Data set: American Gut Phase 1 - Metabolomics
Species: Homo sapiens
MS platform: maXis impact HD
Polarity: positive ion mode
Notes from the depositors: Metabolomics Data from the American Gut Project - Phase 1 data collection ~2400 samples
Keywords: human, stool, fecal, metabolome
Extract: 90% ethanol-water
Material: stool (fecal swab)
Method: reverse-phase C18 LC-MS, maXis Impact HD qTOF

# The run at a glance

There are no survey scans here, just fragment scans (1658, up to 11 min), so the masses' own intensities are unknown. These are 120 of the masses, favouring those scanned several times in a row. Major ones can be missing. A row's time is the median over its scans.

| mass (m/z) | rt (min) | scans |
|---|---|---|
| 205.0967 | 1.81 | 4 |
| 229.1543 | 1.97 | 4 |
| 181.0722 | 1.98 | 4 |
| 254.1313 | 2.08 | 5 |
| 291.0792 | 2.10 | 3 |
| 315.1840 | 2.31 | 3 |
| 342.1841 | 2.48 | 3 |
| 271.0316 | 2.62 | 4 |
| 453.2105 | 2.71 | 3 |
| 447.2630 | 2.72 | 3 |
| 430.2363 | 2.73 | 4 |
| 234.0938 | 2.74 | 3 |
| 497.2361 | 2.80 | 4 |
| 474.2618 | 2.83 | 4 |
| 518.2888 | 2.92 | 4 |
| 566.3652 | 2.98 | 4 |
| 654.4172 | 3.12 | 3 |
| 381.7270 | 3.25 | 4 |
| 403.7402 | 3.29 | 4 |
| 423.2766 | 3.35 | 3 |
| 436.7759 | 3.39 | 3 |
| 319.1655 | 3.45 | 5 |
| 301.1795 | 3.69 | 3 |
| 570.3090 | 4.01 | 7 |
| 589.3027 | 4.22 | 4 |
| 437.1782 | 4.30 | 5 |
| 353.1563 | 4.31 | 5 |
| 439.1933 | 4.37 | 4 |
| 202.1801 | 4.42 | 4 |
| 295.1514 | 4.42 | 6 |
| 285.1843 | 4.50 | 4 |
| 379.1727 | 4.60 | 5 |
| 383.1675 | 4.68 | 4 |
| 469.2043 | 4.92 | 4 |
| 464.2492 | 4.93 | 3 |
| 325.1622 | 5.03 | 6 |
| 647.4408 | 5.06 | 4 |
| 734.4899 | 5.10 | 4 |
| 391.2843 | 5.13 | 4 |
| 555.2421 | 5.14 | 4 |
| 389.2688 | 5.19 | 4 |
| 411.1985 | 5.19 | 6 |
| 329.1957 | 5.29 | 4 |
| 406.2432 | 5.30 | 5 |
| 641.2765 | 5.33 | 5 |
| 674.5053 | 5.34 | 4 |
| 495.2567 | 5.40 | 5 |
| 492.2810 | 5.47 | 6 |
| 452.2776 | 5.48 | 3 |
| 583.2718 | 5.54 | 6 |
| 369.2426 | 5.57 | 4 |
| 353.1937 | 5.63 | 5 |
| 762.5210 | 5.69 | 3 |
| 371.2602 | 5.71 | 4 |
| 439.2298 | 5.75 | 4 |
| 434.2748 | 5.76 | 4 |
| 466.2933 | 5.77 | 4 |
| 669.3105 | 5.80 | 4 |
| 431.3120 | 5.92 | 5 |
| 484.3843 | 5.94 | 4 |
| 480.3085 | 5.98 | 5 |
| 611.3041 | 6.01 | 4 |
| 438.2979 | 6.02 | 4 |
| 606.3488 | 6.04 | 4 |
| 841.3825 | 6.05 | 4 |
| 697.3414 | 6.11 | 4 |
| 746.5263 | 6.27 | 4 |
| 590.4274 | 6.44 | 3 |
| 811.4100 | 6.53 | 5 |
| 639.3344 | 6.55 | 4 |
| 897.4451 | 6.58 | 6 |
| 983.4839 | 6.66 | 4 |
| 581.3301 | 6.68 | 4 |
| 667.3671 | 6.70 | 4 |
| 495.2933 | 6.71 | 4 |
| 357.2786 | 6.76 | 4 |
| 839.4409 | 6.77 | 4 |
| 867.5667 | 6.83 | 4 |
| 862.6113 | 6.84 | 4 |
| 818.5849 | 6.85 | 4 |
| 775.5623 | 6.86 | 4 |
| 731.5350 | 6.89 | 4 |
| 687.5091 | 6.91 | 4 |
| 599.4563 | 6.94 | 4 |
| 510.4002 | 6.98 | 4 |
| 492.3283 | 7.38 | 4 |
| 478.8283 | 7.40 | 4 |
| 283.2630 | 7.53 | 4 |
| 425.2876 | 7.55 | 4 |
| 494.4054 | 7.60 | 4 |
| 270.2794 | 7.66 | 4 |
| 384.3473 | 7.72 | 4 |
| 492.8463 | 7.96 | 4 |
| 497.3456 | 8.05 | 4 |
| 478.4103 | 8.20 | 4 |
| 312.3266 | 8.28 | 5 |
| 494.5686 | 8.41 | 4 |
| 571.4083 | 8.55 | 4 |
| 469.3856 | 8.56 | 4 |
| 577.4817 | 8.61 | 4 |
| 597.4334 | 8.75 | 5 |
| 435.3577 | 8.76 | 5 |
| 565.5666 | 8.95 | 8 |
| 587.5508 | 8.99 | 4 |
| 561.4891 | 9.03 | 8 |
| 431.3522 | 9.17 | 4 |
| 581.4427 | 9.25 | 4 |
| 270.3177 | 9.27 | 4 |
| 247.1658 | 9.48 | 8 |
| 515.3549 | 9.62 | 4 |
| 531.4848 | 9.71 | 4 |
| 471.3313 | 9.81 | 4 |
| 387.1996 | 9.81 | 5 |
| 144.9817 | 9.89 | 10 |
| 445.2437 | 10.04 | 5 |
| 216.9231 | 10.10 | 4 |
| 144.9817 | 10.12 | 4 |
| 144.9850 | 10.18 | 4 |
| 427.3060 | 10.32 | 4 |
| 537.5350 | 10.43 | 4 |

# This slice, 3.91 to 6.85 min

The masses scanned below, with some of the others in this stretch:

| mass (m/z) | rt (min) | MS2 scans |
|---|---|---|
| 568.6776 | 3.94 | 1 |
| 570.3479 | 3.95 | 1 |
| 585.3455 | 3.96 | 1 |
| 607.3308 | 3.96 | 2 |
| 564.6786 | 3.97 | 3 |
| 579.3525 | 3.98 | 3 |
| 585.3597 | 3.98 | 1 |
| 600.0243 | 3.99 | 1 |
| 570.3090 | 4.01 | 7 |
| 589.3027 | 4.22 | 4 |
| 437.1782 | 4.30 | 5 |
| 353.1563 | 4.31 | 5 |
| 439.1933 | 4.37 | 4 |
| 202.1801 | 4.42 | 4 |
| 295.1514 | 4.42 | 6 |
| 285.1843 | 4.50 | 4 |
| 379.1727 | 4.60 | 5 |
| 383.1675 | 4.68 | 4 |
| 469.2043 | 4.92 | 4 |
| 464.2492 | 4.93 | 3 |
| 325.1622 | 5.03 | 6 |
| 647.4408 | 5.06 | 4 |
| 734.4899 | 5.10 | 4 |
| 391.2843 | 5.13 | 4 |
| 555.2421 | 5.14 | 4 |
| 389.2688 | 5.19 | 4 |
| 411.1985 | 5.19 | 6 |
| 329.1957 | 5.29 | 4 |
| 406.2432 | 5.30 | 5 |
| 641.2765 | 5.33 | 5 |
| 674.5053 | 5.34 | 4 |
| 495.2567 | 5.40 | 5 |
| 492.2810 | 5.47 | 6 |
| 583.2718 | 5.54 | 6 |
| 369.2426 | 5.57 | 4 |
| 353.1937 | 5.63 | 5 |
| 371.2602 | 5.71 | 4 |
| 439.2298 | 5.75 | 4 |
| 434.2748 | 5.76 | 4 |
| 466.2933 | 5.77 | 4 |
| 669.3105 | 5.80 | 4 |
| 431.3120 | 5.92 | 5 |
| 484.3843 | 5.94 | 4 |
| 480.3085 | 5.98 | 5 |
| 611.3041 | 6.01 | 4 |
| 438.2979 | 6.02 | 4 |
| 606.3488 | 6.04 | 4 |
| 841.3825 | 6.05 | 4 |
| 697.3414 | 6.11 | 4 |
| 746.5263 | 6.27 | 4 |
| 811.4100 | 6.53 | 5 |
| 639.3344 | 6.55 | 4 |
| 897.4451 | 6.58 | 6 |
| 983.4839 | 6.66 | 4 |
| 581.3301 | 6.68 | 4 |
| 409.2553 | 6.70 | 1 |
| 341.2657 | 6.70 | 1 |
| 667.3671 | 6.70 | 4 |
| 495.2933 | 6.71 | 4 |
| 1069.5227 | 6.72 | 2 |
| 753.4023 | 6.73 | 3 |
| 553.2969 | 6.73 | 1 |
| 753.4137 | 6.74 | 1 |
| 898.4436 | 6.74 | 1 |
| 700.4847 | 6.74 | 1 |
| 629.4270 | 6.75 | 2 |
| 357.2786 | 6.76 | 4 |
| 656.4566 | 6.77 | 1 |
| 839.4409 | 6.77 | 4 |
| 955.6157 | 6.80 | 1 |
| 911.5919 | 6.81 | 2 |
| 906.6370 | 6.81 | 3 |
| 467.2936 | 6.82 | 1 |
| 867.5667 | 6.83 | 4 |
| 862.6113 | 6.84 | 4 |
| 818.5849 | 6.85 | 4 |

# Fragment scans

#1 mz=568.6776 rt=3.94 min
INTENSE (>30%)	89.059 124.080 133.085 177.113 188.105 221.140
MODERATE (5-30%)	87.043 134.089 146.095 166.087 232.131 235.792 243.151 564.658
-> By mass alone: 89.059 C4H9O2+, 87.043 C4H7O2+.

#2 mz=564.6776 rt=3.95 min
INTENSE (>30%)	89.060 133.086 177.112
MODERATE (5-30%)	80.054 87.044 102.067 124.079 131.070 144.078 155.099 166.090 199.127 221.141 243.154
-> By mass alone: 133.086 C6H13O3+, 131.070 C6H11O3+, 89.060 C4H9O2+, 87.044 C4H7O2+.

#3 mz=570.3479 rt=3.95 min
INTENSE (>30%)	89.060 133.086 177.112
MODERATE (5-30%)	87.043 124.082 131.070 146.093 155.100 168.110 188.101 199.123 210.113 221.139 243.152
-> By mass alone: 131.070 C6H11O3+, 89.060 C4H9O2+, 87.043 C4H7O2+.

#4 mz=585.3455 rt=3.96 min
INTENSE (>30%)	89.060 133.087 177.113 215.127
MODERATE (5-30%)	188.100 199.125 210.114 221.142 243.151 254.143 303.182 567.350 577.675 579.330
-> Ion formula probably C27H53O13+. This scan alone may not settle the call. Confidence 0.72.
Peak formulas, by exact mass: m/z 89.060 C4H9O2+; m/z 133.087 C6H13O3+; m/z 177.113 C8H17O4+; m/z 215.127 C11H19O4+
Structure candidates for C27H52O13 [M+H]+, most likely first: C#CCOCCOCCOCCOCCOCCOCCOCCOCCOCCOCCOCCOCCO, p=0.31; not listed, p=0.69

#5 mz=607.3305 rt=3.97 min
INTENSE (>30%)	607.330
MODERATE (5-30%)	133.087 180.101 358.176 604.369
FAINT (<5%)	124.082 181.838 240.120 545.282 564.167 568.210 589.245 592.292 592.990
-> Ion formula probably C29H51O13+. This scan alone may not settle the call.

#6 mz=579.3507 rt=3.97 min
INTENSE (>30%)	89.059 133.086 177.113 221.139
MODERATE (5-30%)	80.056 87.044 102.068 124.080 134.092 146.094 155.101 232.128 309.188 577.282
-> Ion formula probably C32H51O9+. This scan alone may not settle the call. Confidence 0.86.
Peak formulas, by exact mass: m/z 87.044 C4H7O2+; m/z 309.188 C14H29O7+

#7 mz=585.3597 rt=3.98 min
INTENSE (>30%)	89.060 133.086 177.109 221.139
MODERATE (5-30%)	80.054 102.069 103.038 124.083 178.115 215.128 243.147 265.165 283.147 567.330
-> By mass alone: 133.086 C6H13O3+, 103.038 C4H7O3+, 89.060 C4H9O2+.

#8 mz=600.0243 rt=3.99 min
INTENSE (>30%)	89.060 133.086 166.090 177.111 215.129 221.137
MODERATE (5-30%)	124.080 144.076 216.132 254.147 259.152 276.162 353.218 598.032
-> By mass alone: 144.076 C5H10N3O2+, 89.060 C4H9O2+.

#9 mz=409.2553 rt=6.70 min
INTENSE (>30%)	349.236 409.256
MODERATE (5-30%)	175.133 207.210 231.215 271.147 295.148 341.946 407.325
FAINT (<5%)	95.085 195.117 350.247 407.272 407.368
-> Ion formula probably C21H38NaO6+.

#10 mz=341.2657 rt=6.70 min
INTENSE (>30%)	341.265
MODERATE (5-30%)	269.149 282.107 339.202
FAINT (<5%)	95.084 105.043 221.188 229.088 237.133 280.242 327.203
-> The ion is C18H38NaO4+. Another ion of the same compound would help confirm this.

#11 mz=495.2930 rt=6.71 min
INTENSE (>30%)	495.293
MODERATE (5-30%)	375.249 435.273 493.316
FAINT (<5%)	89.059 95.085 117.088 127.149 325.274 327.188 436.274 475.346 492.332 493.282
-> Ion formula probably C25H44NaO8+. Confidence 0.60.
Peak formulas, by exact mass: m/z 89.059 C4H9O2+; m/z 95.085 C7H11+; m/z 127.149 C9H19+; m/z 325.274 C20H37O3+; m/z 375.249 C21H36NaO4+; m/z 495.293 C25H44NaO8+ precursor

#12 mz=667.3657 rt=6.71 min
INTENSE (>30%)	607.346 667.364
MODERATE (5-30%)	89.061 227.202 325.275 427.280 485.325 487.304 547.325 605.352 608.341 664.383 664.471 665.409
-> Neutral losses: C2H4O2 to 607.346, C6H12O6 to 487.304.

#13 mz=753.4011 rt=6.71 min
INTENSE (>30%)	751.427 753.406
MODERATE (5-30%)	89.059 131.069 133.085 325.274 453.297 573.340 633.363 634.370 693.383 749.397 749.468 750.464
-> Neutral losses: C6H12O6 to 573.340. By mass alone: 89.059 C4H9O2+.

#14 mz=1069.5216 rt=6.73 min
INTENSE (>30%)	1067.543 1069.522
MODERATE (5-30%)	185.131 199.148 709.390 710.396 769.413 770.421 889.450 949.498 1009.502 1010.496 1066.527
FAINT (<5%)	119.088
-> Ion formula probably C51H82NaO22+. This scan alone may not settle the call.

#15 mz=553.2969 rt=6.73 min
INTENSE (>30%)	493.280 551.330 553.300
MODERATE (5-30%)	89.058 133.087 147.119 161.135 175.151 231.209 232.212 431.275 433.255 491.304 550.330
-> Not annotated.

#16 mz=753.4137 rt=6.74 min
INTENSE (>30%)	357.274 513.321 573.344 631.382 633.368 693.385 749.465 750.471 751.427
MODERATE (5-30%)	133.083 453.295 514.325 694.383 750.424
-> No annotation.

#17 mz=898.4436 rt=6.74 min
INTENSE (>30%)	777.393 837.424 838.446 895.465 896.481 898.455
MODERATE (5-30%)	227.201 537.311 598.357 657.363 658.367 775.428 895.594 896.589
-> Ion formula probably C50H66NaO13+. What was isolated is the M+1 isotope of that ion.

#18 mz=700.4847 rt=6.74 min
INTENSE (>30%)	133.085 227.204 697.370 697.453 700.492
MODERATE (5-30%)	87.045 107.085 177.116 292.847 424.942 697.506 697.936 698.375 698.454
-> By mass alone: 107.085 C8H11+.

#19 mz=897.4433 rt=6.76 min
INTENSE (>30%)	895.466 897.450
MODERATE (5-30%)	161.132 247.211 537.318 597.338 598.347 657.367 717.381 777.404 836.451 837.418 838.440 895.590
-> Neutral losses: C2H4O2 to 837.418, C6H12O6 to 717.381. By mass alone: 161.132 C12H17+.

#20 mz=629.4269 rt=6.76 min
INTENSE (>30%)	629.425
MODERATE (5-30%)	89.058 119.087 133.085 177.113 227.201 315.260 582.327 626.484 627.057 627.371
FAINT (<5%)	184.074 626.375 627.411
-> Ion formula probably C34H61O10+.

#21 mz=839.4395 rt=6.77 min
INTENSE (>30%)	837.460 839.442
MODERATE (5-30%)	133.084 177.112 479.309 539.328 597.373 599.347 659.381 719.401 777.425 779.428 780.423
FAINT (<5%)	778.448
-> Ion formula probably C41H68NaO16+. This scan alone may not settle the call.

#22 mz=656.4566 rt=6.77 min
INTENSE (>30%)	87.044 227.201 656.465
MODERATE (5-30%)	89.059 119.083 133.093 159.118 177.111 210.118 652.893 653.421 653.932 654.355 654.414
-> By mass alone: 89.059 C4H9O2+, 87.044 C4H7O2+.

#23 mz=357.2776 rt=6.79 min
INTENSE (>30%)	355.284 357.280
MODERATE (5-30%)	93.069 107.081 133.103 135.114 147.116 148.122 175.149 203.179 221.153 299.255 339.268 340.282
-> The ion is C24H37O2+. This scan alone may not settle the call.

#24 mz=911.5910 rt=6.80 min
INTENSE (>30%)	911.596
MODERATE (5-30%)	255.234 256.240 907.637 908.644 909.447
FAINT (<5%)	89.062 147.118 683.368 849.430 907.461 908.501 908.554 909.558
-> The ion is C44H88NaO17+. Another ion of the same compound would help confirm this.

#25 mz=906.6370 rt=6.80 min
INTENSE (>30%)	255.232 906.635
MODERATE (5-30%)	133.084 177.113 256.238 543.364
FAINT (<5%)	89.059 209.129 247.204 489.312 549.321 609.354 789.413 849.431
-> Ion formula probably C44H92NO17+. Another ion of the same compound would help confirm this. Confidence 0.65.
Peak formulas, by exact mass: m/z 255.232 C16H31O2+; m/z 489.312 C36H41O+; m/z 906.635 C44H92NO17+ precursor

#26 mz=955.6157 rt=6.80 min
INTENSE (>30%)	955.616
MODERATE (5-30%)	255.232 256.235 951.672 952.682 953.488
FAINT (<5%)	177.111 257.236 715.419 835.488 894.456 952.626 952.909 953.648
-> The ion is C46H92NaO18+. Another ion of the same compound would help confirm this.

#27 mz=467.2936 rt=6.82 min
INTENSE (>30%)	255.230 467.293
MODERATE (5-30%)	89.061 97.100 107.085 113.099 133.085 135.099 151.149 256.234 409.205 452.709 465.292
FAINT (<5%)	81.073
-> Ion formula probably C28H39N2O4+. This scan alone may not settle the call. Confidence 0.54.
Peak formulas, by exact mass: m/z 107.085 C8H11+; m/z 151.149 C11H19+; m/z 255.230 C16H31O2+; m/z 467.293 C28H39N2O4+ precursor

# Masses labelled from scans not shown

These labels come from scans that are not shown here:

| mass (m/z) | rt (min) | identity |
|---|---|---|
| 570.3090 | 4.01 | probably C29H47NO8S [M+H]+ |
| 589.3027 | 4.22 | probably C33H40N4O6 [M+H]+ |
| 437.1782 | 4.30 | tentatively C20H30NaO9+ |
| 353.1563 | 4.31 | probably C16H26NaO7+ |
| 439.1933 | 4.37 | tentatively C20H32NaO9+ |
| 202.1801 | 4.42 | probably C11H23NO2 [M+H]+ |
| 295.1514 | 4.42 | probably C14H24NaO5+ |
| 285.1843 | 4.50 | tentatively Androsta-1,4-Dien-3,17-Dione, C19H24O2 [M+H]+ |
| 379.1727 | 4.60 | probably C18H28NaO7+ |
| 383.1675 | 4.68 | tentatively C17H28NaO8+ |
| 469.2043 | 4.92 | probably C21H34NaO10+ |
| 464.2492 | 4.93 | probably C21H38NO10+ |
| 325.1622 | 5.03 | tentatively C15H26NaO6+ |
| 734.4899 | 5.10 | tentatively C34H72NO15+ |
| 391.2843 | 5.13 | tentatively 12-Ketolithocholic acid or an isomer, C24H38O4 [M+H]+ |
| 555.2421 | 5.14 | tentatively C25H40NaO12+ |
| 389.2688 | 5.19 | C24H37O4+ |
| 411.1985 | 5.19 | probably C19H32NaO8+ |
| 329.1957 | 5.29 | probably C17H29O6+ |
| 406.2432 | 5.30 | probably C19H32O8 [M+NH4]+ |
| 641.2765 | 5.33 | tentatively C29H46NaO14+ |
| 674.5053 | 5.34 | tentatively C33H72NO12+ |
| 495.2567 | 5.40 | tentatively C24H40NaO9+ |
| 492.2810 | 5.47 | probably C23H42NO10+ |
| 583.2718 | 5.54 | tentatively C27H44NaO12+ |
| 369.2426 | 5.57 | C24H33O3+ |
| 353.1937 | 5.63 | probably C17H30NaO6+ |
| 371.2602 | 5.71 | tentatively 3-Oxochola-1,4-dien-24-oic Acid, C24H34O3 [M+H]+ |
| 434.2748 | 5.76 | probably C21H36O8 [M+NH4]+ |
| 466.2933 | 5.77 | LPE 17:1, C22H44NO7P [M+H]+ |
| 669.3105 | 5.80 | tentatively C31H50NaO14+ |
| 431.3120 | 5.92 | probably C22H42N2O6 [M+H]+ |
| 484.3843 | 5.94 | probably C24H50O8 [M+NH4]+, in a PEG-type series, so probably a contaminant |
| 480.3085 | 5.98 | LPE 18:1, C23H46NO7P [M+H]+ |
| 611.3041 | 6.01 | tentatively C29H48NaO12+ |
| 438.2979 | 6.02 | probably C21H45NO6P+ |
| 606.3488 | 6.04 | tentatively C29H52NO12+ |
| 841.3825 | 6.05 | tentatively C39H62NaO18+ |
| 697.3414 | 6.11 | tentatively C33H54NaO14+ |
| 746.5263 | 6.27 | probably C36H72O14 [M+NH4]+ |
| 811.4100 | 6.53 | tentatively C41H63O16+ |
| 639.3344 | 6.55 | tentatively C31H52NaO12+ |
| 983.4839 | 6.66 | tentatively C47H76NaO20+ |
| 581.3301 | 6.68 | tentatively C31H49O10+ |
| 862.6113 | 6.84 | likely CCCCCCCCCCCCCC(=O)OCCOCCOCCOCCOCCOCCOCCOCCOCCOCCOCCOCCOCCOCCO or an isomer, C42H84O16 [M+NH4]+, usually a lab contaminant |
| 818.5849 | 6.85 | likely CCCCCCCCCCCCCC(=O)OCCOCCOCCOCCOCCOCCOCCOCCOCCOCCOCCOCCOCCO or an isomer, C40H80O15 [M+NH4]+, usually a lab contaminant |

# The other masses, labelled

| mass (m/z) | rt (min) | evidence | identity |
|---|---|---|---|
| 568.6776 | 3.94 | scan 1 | unknown |
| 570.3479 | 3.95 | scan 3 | unknown |
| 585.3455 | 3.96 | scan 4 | tentatively C27H53O13+ |
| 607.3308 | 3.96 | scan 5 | tentatively C29H51O13+ |
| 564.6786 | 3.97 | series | likely a PEG-type polymer or detergent, in a series with steps of C2H4O |
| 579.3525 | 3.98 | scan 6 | tentatively C32H51O9+, in a PEG-type series, so probably a contaminant |
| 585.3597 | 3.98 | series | likely a PEG-type polymer or detergent, in a series with steps of C2H4O |
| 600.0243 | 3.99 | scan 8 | unknown |
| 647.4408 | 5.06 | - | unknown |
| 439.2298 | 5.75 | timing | probably [M+Na]+ of the molecule that gives 434.2748 (C21H36O8) |
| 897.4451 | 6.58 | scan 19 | unknown |
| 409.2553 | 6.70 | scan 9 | tentatively C21H38NaO6+ |
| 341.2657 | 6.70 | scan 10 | probably C18H38NaO4+ |
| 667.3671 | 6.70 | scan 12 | unknown |
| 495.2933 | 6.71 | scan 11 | tentatively C25H44NaO8+ |
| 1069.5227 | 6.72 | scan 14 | tentatively C51H82NaO22+ |
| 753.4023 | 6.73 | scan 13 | unknown |
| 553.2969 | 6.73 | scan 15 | unknown |
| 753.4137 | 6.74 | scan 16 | unknown |
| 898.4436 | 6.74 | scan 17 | perhaps an isotope peak of C50H66NaO13+ |
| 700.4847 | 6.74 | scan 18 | unknown |
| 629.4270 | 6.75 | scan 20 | tentatively C34H61O10+ |
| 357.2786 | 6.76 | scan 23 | probably C24H37O2+ |
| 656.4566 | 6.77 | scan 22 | unknown |
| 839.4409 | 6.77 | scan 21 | tentatively C41H68NaO16+ |
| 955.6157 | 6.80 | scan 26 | probably C46H92NaO18+ |
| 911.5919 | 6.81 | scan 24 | probably C44H88NaO17+ |
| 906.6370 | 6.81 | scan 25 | tentatively C44H92NO17+ |
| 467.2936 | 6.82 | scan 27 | tentatively C28H39N2O4+ |
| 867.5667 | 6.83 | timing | probably [M+Na]+ of the molecule that gives 862.6113 (C42H84O16), usually a lab contaminant |

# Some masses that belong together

- At 5.76 min, 2 masses probably come from one molecule, C21H36O8: 434.2748 [M+NH4]+ and 439.2298 [M+Na]+.
- At 6.84 min, 2 masses probably come from one molecule, likely CCCCCCCCCCCCCC(=O)OCCOCCOCCOCCOCCOCCOCCOCCOCCOCCOCCOCCOCCOCCO or an isomer (C42H84O16), usually a lab contaminant: 862.6113 [M+NH4]+ and 867.5667 [M+Na]+.